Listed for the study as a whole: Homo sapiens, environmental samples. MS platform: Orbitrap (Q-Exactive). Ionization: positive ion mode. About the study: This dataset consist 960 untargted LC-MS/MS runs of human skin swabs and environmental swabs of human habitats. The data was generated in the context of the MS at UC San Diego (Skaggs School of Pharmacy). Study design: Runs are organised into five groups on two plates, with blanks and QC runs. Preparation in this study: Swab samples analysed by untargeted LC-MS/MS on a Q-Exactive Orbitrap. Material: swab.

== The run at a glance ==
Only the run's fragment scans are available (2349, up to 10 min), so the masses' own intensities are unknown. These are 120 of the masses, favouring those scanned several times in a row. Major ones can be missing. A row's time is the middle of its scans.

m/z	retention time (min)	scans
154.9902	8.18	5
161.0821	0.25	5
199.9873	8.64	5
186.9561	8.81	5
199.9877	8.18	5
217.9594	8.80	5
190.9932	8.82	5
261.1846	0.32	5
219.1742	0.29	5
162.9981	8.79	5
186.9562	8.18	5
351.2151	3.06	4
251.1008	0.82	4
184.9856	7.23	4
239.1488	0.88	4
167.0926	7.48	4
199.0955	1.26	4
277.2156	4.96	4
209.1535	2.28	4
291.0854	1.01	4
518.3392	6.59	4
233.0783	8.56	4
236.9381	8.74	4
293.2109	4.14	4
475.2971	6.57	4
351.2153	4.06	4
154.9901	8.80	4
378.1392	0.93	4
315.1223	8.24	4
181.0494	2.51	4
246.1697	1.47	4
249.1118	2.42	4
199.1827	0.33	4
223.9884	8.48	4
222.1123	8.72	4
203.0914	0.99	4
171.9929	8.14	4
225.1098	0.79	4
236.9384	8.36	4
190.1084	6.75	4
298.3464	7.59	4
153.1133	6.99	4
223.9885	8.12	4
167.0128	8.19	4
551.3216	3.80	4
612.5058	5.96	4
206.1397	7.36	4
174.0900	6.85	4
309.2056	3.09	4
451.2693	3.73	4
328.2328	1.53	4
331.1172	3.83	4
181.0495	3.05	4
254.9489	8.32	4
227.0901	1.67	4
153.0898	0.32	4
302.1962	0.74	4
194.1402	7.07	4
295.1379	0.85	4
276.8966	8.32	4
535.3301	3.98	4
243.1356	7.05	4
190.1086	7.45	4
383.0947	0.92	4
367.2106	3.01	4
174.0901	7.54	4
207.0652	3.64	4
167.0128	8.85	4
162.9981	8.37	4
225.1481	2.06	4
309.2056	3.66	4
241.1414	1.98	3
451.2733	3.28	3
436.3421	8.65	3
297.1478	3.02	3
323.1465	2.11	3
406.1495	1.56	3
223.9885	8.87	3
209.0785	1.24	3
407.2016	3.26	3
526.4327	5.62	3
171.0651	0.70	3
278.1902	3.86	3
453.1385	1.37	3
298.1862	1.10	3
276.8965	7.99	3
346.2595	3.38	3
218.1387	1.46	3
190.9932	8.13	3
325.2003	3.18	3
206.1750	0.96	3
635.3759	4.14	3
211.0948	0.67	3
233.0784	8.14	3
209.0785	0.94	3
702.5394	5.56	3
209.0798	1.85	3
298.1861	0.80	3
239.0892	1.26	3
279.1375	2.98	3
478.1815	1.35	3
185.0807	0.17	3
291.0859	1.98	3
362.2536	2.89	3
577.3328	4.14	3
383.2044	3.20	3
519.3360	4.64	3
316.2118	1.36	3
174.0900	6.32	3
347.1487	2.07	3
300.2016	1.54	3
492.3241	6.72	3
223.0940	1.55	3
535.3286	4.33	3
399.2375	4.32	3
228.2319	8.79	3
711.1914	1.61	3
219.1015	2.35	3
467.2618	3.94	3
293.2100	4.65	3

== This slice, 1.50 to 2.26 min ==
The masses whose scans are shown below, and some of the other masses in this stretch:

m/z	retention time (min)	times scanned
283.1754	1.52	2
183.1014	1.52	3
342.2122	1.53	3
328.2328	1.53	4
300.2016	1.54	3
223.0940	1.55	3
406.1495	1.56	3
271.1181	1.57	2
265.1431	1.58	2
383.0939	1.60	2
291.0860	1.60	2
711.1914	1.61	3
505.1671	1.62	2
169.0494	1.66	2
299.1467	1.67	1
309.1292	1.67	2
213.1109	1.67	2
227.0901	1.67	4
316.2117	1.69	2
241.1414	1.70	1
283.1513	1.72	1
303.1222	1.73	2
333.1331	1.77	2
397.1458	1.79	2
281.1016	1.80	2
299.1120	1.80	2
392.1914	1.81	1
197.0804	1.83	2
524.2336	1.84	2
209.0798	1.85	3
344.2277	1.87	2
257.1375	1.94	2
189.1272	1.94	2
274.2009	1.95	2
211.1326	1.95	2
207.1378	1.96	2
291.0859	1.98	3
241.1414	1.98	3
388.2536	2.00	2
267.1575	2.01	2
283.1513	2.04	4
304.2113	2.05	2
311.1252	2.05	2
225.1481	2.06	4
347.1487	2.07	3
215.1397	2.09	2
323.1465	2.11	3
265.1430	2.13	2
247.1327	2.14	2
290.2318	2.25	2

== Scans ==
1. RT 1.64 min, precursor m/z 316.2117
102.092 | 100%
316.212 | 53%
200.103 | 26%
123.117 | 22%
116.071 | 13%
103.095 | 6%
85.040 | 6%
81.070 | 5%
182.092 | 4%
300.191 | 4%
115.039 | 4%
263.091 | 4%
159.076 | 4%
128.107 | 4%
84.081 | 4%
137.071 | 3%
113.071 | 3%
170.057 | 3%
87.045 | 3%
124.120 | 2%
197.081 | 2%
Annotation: C16H30NO5+; most likely C16H29NO5 as [M+H]+. No structure assigned.
Possible structures for C16H29NO5 [M+H]+ (probability): COC(=O)CCC(=O)OCCN1C(C)(C)CC(O)CC1(C)C: 13% | not listed: 87%
Peak assignments: 316.212: C16H30NO5+ precursor | 123.117: C9H15+ | 116.071: C5H10NO2+ | 115.039: C5H7O3+ | 102.092: C5H12NO+ | 81.070: C6H9+

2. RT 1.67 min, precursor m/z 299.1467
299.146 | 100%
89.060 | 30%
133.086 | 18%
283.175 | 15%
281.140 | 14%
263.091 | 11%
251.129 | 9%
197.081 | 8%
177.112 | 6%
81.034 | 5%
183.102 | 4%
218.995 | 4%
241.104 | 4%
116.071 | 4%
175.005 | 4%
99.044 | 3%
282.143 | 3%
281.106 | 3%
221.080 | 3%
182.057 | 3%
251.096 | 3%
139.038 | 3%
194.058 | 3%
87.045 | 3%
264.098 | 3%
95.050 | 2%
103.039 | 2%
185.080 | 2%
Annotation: C13H24NaO6+; most likely C13H24O6 as [M+Na]+. No structure assigned. A better scan would help confirm this.
Peak assignments: 299.146: C13H24NaO6+ precursor | 241.104: C10H18NaO5+ loss of C3H6O | 197.081: C10H13O4+ | 185.080: C9H13O4+ | 183.102: C10H15O3+ | 177.112: C8H17O4+ | 139.038: C7H7O3+ | 133.086: C6H13O3+ | 103.039: C4H7O3+ | 99.044: C5H7O2+ | 95.050: C6H7O+ | 89.060: C4H9O2+ | 87.045: C4H7O2+ | 81.034: C5H5O+

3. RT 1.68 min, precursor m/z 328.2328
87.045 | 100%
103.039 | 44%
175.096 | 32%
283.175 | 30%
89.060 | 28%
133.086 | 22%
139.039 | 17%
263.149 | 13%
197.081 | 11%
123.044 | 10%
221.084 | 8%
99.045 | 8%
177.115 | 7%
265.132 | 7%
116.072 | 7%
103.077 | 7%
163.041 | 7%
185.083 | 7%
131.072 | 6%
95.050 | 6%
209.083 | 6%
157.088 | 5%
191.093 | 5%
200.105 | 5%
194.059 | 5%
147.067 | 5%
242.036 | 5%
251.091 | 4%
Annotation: C14H34NO7+; most likely C14H30O7 as [M+NH4]+. No structure assigned. Likely class: Organooxygen compounds.
Peak assignments: 283.175: C12H27O7+ loss of C2H7N | 175.096: C8H15O4+ | 139.039: C7H7O3+ | 133.086: C6H13O3+ | 123.044: C7H7O2+ | 103.039: C4H7O3+ | 89.060: C4H9O2+ | 87.045: C4H7O2+

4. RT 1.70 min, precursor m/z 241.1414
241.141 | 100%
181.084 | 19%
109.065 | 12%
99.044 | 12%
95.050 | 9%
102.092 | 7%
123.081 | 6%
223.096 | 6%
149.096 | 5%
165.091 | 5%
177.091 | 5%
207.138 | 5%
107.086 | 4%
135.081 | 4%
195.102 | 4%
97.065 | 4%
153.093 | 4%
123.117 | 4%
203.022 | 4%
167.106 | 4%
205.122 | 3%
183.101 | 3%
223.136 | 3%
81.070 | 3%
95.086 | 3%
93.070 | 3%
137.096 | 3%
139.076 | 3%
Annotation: Best ion formula, uncertain: C11H22NaO4+. A better scan would help confirm this.
Peak assignments: 241.141: C11H22NaO4+ precursor | 181.084: C8H14NaO3+ loss of C3H8O | 167.106: C10H15O2+ | 149.096: C10H13O+ | 139.076: C8H11O2+ | 137.096: C9H13O+ | 135.081: C9H11O+ | 123.117: C9H15+ | 109.065: C7H9O+ | 107.086: C8H11+ | 99.044: C5H7O2+ | 97.065: C6H9O+ | 95.086: C7H11+ | 95.050: C6H7O+ | 93.070: C7H9+ | 81.070: C6H9+

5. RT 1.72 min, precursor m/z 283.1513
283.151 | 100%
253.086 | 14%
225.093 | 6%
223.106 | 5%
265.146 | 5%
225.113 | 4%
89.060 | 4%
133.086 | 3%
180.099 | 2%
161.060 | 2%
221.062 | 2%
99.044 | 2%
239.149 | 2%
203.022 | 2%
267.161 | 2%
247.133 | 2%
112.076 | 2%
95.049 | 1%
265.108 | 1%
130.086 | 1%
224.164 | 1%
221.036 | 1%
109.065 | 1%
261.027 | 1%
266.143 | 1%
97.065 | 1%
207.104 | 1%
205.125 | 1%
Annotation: Best ion formula, uncertain: C13H24NaO5+. A better scan would help confirm this.

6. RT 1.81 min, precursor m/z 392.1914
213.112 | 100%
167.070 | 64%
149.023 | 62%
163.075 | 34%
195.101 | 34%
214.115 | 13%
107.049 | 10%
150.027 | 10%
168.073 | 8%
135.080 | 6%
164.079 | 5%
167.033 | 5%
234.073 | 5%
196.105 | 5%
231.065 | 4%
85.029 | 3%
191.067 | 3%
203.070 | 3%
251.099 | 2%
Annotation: [M+NH4]+ of C17H26O9; a weak lead is Dihydrosyringin, COc1cc(CCCO)cc(OC)c1OC1OC(CO)C(O)C(O)C1O or something close to it. Likely class: Organooxygen compounds.
Peak assignments: 213.112: C11H17O4+ | 195.101: C11H15O3+ | 167.070: C9H11O3+ | 167.033: C8H7O4+ | 163.075: C10H11O2+ | 149.023: C8H5O3+ | 135.080: C9H11O+ | 107.049: C7H7O+

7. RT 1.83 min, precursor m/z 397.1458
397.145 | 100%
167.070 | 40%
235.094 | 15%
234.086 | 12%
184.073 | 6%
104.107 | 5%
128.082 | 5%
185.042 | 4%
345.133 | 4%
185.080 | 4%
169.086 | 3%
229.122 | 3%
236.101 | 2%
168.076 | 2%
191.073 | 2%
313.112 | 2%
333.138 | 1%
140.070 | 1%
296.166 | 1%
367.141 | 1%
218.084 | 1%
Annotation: Elutes with scan 6, and the two masses fit one molecule, C17H26O9, as [M+NH4]+ there and [M+Na]+ here. So this ion is probably C17H26NaO9+.
Possible structures for C17H26O9 [M+Na]+ (probability): Dihydrosyringin, COc1cc(CCCO)cc(OC)c1OC1OC(CO)C(O)C(O)C1O: 25% | not listed: 75%
Peak assignments: 397.145: C17H26NaO9+ precursor | 235.094: C11H16NaO4+ | 234.086: C11H15NaO4+• | 229.122: C15H17O2+ | 185.080: C9H13O4+ | 185.042: C6H10NaO5+ | 169.086: C9H13O3+ | 167.070: C9H11O3+

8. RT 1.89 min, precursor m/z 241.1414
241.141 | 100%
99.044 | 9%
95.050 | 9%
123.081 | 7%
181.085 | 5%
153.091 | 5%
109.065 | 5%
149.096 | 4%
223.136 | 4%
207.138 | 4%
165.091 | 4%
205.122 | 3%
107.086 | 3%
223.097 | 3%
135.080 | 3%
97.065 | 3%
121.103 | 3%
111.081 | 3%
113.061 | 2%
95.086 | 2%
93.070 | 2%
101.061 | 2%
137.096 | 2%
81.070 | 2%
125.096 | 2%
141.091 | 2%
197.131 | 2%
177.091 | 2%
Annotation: By mass alone: 149.096 C10H13O+.

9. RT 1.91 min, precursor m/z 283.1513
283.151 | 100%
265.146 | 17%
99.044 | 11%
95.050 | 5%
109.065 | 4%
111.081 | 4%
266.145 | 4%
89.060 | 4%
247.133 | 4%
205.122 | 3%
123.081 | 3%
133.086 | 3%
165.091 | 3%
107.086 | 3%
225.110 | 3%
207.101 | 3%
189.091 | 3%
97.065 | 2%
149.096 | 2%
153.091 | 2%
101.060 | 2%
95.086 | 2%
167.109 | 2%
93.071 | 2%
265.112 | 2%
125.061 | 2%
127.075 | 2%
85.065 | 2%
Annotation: C13H24NaO5+; most likely C13H24O5 as [M+Na]+. No structure assigned. A better scan would help confirm this.
Peak assignments: 283.151: C13H24NaO5+ precursor | 225.110: C10H18NaO4+ loss of C3H6O | 205.122: C13H17O2+ | 165.091: C10H13O2+ | 153.091: C9H13O2+ | 149.096: C10H13O+ | 133.086: C6H13O3+ | 127.075: C7H11O2+ | 111.081: C7H11O+ | 109.065: C7H9O+ | 107.086: C8H11+ | 101.060: C5H9O2+ | 99.044: C5H7O2+ | 97.065: C6H9O+ | 95.086: C7H11+ | 95.050: C6H7O+ | 89.060: C4H9O2+ | 85.065: C5H9O+

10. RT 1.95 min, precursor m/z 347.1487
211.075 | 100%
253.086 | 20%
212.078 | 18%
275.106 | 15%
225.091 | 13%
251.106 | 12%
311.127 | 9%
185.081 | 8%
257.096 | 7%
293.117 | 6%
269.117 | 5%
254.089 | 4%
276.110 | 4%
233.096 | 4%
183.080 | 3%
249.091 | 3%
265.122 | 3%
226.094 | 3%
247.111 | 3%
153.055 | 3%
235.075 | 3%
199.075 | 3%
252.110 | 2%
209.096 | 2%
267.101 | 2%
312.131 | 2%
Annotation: [M+H]+ of C19H22O6; a weak lead is Oc1ccc2cc1-c1cc(ccc1O)CC(O)C(O)CC(O)C(O)C2 or something close to it.
Possible structures for C19H22O6 [M+H]+ (probability): Oc1ccc2cc1-c1cc(ccc1O)CC(O)C(O)CC(O)C(O)C2: 35% | Oc1ccc2cc1-c1cc(ccc1O)CC(O)C(O)C(O)CC(O)C2: 11% | not listed: 54%
Peak assignments: 311.127: C19H19O4+ loss of 2 H2O | 293.117: C19H17O3+ loss of 3 H2O | 275.106: C19H15O2+ | 269.117: C17H17O3+ loss of C2H6O3 | 257.096: C19H13O+ | 253.086: C16H13O3+ | 251.106: C17H15O2+ | 225.091: C15H13O2+ | 211.075: C14H11O2+ | 185.081: C9H13O4+

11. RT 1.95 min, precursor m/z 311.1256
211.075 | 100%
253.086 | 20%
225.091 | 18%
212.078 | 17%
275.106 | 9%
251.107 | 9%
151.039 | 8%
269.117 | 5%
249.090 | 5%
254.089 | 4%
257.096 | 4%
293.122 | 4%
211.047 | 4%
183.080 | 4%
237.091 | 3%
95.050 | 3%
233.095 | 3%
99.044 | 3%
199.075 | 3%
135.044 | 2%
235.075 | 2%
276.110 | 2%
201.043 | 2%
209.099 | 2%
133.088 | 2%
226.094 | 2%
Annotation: Tentative formulas, best first: C11H23N2O6S+, score 0.32.

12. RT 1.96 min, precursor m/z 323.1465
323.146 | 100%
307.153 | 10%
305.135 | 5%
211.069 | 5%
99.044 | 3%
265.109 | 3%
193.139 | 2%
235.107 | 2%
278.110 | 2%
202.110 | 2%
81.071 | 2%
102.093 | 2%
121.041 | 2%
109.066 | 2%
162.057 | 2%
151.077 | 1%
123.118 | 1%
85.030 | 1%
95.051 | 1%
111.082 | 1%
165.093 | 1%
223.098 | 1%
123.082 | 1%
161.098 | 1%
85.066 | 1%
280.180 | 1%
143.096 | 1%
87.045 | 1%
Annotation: Best ion formula, uncertain: C15H24NaO6+.

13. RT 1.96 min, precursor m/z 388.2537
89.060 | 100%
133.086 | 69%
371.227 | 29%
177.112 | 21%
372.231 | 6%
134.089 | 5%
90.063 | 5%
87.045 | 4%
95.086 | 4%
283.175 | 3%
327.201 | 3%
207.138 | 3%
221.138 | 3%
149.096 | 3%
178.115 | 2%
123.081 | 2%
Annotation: Likely Octaethylene glycol, OCCOCCOCCOCCOCCOCCOCCOCCO (C16H34O9, [M+NH4]+). Likely class: Organooxygen compounds.
Possible structures for C16H34O9 [M+NH4]+ (probability): Octaethylene glycol, OCCOCCOCCOCCOCCOCCOCCOCCO: 90% | not listed: 10%
Peak assignments: 371.227: C16H35O9+ loss of NH3 | 177.112: C8H17O4+ from *CCOCCOCCOCCO | 133.086: C6H13O3+ from *CCOCCOCCO | 89.060: C4H9O2+ from *CCOCCO | 87.045: C4H7O2+

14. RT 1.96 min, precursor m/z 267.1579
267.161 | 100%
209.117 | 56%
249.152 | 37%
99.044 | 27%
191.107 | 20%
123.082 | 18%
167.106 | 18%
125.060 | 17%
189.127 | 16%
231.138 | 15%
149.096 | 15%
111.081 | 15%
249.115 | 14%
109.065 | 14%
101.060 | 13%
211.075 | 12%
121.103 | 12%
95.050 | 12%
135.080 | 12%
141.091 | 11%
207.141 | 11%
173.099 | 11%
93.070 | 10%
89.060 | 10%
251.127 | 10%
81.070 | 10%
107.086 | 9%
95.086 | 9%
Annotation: Losses from the precursor: 2 H2O to 231.138. By mass alone: 141.091 C8H13O2+, 135.080 C9H11O+, 125.060 C7H9O2+, 111.081 C7H11O+, 109.065 C7H9O+, 107.086 C8H11+, 101.060 C5H9O2+, 99.044 C5H7O2+, 95.086 C7H11+, 95.050 C6H7O+, 93.070 C7H9+, 89.060 C4H9O2+, 81.070 C6H9+. Often a marker: 89.060 (polyethylene glycol unit); isomers are possible.

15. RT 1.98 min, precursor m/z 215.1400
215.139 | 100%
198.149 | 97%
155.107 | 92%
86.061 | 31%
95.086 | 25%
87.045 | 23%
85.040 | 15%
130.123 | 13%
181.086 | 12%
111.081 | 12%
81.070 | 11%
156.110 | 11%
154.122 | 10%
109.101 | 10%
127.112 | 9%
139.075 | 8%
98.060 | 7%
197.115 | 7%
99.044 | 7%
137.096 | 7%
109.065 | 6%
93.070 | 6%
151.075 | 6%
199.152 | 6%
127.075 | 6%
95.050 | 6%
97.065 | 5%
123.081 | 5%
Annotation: Best ion formula, uncertain: C10H19N2O3+.
Peak assignments: 215.139: C10H19N2O3+ precursor | 155.107: C9H15O2+ loss of CH4N2O | 154.122: C9H16NO+ loss of CH3NO2 | 151.075: C9H11O2+ | 139.075: C8H11O2+ loss of C2H8N2O | 137.096: C9H13O+ loss of CH6N2O2 | 130.123: C7H16NO+ loss of C3H3NO2 | 127.112: C8H15O+ loss of C2H4N2O2 | 127.075: C7H11O2+ loss of C3H8N2O | 111.081: C7H11O+ | 109.101: C8H13+ | 109.065: C7H9O+ | 99.044: C5H7O2+ | 98.060: C5H8NO+ | 97.065: C6H9O+ | 95.086: C7H11+ | 95.050: C6H7O+ | 93.070: C7H9+ | 87.045: C4H7O2+ | 86.061: C4H8NO+ | 85.040: C3H5N2O+ | 81.070: C6H9+

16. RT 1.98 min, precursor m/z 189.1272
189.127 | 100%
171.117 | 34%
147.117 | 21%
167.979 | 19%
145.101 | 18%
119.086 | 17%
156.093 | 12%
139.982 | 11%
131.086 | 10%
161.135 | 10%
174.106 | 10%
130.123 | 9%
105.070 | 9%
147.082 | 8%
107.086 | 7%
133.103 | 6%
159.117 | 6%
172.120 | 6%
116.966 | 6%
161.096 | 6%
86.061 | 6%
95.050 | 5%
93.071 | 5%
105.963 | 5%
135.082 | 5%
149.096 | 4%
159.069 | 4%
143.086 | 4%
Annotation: Losses from the precursor: H2O to 171.117, C2H4 to 161.096, CH2O to 159.117, C2H2O to 147.117. By mass alone: 171.117 C13H15+, 159.117 C12H15+, 149.096 C10H13O+, 147.117 C11H15+, 145.101 C11H13+, 143.086 C11H11+, 131.086 C10H11+, 119.086 C9H11+, 107.086 C8H11+, 105.070 C8H9+, 95.050 C6H7O+.

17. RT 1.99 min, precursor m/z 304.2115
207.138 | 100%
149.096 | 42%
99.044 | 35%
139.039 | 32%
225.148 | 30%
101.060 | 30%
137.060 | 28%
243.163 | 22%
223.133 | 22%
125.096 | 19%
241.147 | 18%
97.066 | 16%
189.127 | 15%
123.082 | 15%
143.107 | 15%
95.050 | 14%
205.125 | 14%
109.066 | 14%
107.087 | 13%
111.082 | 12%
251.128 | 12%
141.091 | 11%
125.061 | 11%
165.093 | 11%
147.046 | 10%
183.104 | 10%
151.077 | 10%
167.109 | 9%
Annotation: C15H30NO5+; most likely C15H26O5 as [M+NH4]+. No structure assigned. A better scan would help confirm this.
Peak assignments: 225.148: C13H21O3+ | 223.133: C13H19O3+ | 207.138: C13H19O2+ | 189.127: C13H17O+ | 149.096: C10H13O+ | 143.107: C8H15O2+ | 141.091: C8H13O2+ | 139.039: C7H7O3+ | 137.060: C8H9O2+ | 101.060: C5H9O2+ | 99.044: C5H7O2+ | 95.050: C6H7O+

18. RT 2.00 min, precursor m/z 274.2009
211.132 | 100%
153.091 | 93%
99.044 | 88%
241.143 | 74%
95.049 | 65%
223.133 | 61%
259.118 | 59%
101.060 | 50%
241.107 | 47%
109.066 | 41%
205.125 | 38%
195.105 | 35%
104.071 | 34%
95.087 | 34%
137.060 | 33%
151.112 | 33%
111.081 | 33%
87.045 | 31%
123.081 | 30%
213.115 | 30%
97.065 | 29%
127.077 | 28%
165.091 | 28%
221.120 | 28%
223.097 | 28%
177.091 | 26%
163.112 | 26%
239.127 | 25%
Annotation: Best ion formula, uncertain: C14H28NO4+. A better scan would help confirm this. Some main peaks are unassigned, so the spectrum may be mixed.

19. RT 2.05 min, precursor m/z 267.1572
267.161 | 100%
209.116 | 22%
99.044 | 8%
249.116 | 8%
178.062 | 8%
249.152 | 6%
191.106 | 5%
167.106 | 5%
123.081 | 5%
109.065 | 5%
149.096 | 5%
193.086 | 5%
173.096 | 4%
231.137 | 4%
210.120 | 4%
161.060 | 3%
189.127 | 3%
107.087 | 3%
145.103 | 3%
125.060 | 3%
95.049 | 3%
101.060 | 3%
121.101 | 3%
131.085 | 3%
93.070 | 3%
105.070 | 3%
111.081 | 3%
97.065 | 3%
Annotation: Losses from the precursor: 2 H2O to 231.137. By mass alone: 149.096 C10H13O+, 131.085 C10H11+, 125.060 C7H9O2+, 121.101 C9H13+, 111.081 C7H11O+, 101.060 C5H9O2+, 99.044 C5H7O2+, 97.065 C6H9O+.

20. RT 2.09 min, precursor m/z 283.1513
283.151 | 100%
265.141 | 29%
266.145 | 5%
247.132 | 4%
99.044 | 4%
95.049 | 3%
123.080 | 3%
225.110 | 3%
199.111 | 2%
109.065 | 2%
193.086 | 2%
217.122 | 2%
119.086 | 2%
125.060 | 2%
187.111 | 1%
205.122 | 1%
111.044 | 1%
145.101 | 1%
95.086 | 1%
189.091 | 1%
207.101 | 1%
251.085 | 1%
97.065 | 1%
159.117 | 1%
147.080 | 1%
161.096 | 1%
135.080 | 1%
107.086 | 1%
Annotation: Best ion formula, uncertain: C13H24NaO5+. A better scan would help confirm this.
Peak assignments: 283.151: C13H24NaO5+ precursor | 265.141: C13H22NaO4+ loss of H2O | 225.110: C10H18NaO4+ loss of C3H6O | 205.122: C13H17O2+ | 187.111: C13H15O+ | 161.096: C11H13O+ | 159.117: C12H15+ | 147.080: C10H11O+ | 145.101: C11H13+ | 135.080: C9H11O+ | 125.060: C7H9O2+ | 119.086: C9H11+ | 111.044: C6H7O2+ | 109.065: C7H9O+ | 107.086: C8H11+ | 99.044: C5H7O2+ | 97.065: C6H9O+ | 95.086: C7H11+ | 95.049: C6H7O+

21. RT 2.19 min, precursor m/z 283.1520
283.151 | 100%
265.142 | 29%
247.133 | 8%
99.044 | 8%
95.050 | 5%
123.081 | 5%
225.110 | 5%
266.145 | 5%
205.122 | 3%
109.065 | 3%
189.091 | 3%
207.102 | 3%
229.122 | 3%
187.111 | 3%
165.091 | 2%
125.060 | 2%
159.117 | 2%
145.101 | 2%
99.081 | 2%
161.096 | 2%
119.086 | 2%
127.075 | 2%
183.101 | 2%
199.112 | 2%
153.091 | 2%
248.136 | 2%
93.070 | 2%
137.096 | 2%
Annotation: C13H24NaO5+; most likely C13H24O5 as [M+Na]+. No structure assigned. A better scan would help confirm this.
Peak assignments: 283.151: C13H24NaO5+ precursor | 265.142: C13H22NaO4+ loss of H2O | 225.110: C10H18NaO4+ loss of C3H6O | 205.122: C13H17O2+ | 187.111: C13H15O+ | 183.101: C10H15O3+ | 165.091: C10H13O2+ | 161.096: C11H13O+ | 159.117: C12H15+ | 153.091: C9H13O2+ | 145.101: C11H13+ | 137.096: C9H13O+ | 127.075: C7H11O2+ | 125.060: C7H9O2+ | 119.086: C9H11+ | 109.065: C7H9O+ | 99.081: C6H11O+ | 99.044: C5H7O2+ | 95.050: C6H7O+ | 93.070: C7H9+

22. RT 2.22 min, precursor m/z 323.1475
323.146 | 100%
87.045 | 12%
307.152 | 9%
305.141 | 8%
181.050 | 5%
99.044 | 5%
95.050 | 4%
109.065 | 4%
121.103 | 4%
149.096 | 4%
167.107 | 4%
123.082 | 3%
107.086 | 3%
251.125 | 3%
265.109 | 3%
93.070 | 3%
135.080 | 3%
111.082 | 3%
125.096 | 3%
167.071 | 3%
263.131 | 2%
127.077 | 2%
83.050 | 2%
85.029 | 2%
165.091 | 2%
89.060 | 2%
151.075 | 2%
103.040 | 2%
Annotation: Best ion formula, uncertain: C15H24NaO6+. A better scan would help confirm this.
Peak assignments: 323.146: C15H24NaO6+ precursor | 251.125: C12H20NaO4+ loss of C3H4O2 | 181.050: C9H9O4+ | 167.107: C10H15O2+ | 167.071: C9H11O3+ | 165.091: C10H13O2+ | 151.075: C9H11O2+ | 149.096: C10H13O+ | 135.080: C9H11O+ | 109.065: C7H9O+ | 107.086: C8H11+ | 103.040: C4H7O3+ | 99.044: C5H7O2+ | 95.050: C6H7O+ | 93.070: C7H9+ | 89.060: C4H9O2+ | 87.045: C4H7O2+ | 85.029: C4H5O2+ | 83.050: C5H7O+

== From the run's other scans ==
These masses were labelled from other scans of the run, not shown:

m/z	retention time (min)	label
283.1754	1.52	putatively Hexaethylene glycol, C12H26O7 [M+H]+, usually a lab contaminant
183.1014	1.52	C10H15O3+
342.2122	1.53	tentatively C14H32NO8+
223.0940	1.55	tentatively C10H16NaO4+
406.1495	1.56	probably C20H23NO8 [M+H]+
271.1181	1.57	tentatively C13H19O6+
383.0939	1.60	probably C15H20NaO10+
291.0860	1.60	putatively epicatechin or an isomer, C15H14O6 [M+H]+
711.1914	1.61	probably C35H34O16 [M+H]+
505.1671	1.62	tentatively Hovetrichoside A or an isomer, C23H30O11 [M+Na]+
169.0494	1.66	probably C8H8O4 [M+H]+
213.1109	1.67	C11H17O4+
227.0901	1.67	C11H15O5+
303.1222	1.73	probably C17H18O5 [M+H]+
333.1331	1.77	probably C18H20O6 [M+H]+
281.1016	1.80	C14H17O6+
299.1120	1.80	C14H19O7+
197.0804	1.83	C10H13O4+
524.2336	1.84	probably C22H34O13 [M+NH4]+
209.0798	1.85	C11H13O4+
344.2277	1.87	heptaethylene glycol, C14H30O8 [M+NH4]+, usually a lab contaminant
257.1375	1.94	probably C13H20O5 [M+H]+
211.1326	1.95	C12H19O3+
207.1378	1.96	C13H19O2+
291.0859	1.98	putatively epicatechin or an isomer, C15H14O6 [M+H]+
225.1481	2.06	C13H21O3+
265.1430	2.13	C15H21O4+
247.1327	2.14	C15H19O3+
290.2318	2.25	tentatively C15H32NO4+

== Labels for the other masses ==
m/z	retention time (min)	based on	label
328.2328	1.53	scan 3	probably C14H30O7 [M+NH4]+, in a PEG-type series, so probably a contaminant
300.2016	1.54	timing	probably [M+NH4]+ of the molecule that gives 283.1754 (putatively Hexaethylene glycol), usually a lab contaminant
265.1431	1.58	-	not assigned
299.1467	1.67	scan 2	probably C13H24O6 [M+Na]+
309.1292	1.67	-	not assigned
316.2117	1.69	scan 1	probably C16H29NO5 [M+H]+
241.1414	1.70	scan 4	tentatively C11H22NaO4+
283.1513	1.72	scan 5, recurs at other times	tentatively C13H24NaO5+ (perhaps background, or a peak's tail)
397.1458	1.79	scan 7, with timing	probably [M+Na]+ of the molecule that gives 392.1914 (tentatively Dihydrosyringin or an isomer)
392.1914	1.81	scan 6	tentatively Dihydrosyringin or an isomer, C17H26O9 [M+NH4]+
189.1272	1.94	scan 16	not assigned
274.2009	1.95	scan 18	tentatively C14H28NO4+ (the spectrum may be mixed)
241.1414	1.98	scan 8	not assigned
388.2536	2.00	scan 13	likely Octaethylene glycol, C16H34O9 [M+NH4]+, usually a lab contaminant
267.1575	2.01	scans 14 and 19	not assigned
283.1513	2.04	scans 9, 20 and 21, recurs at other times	probably C13H24O5 [M+Na]+ (perhaps background, or a peak's tail)
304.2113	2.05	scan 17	probably C15H26O5 [M+NH4]+
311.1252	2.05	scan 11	not assigned
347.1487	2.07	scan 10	tentatively Oc1ccc2cc1-c1cc(ccc1O)CC(O)C(O)CC(O)C(O)C2 or an isomer, C19H22O6 [M+H]+
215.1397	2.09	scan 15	tentatively C10H19N2O3+
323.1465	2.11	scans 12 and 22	tentatively C15H24NaO6+

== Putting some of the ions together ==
- At 1.52 min, 2 masses probably come from one molecule, putatively Hexaethylene glycol (C12H26O7), usually a lab contaminant: 283.1754 [M+H]+ and 300.2016 [M+NH4]+.
- At 1.81 min, 2 masses probably come from one molecule, tentatively Dihydrosyringin or an isomer (C17H26O9): 392.1914 [M+NH4]+ and 397.1458 [M+Na]+.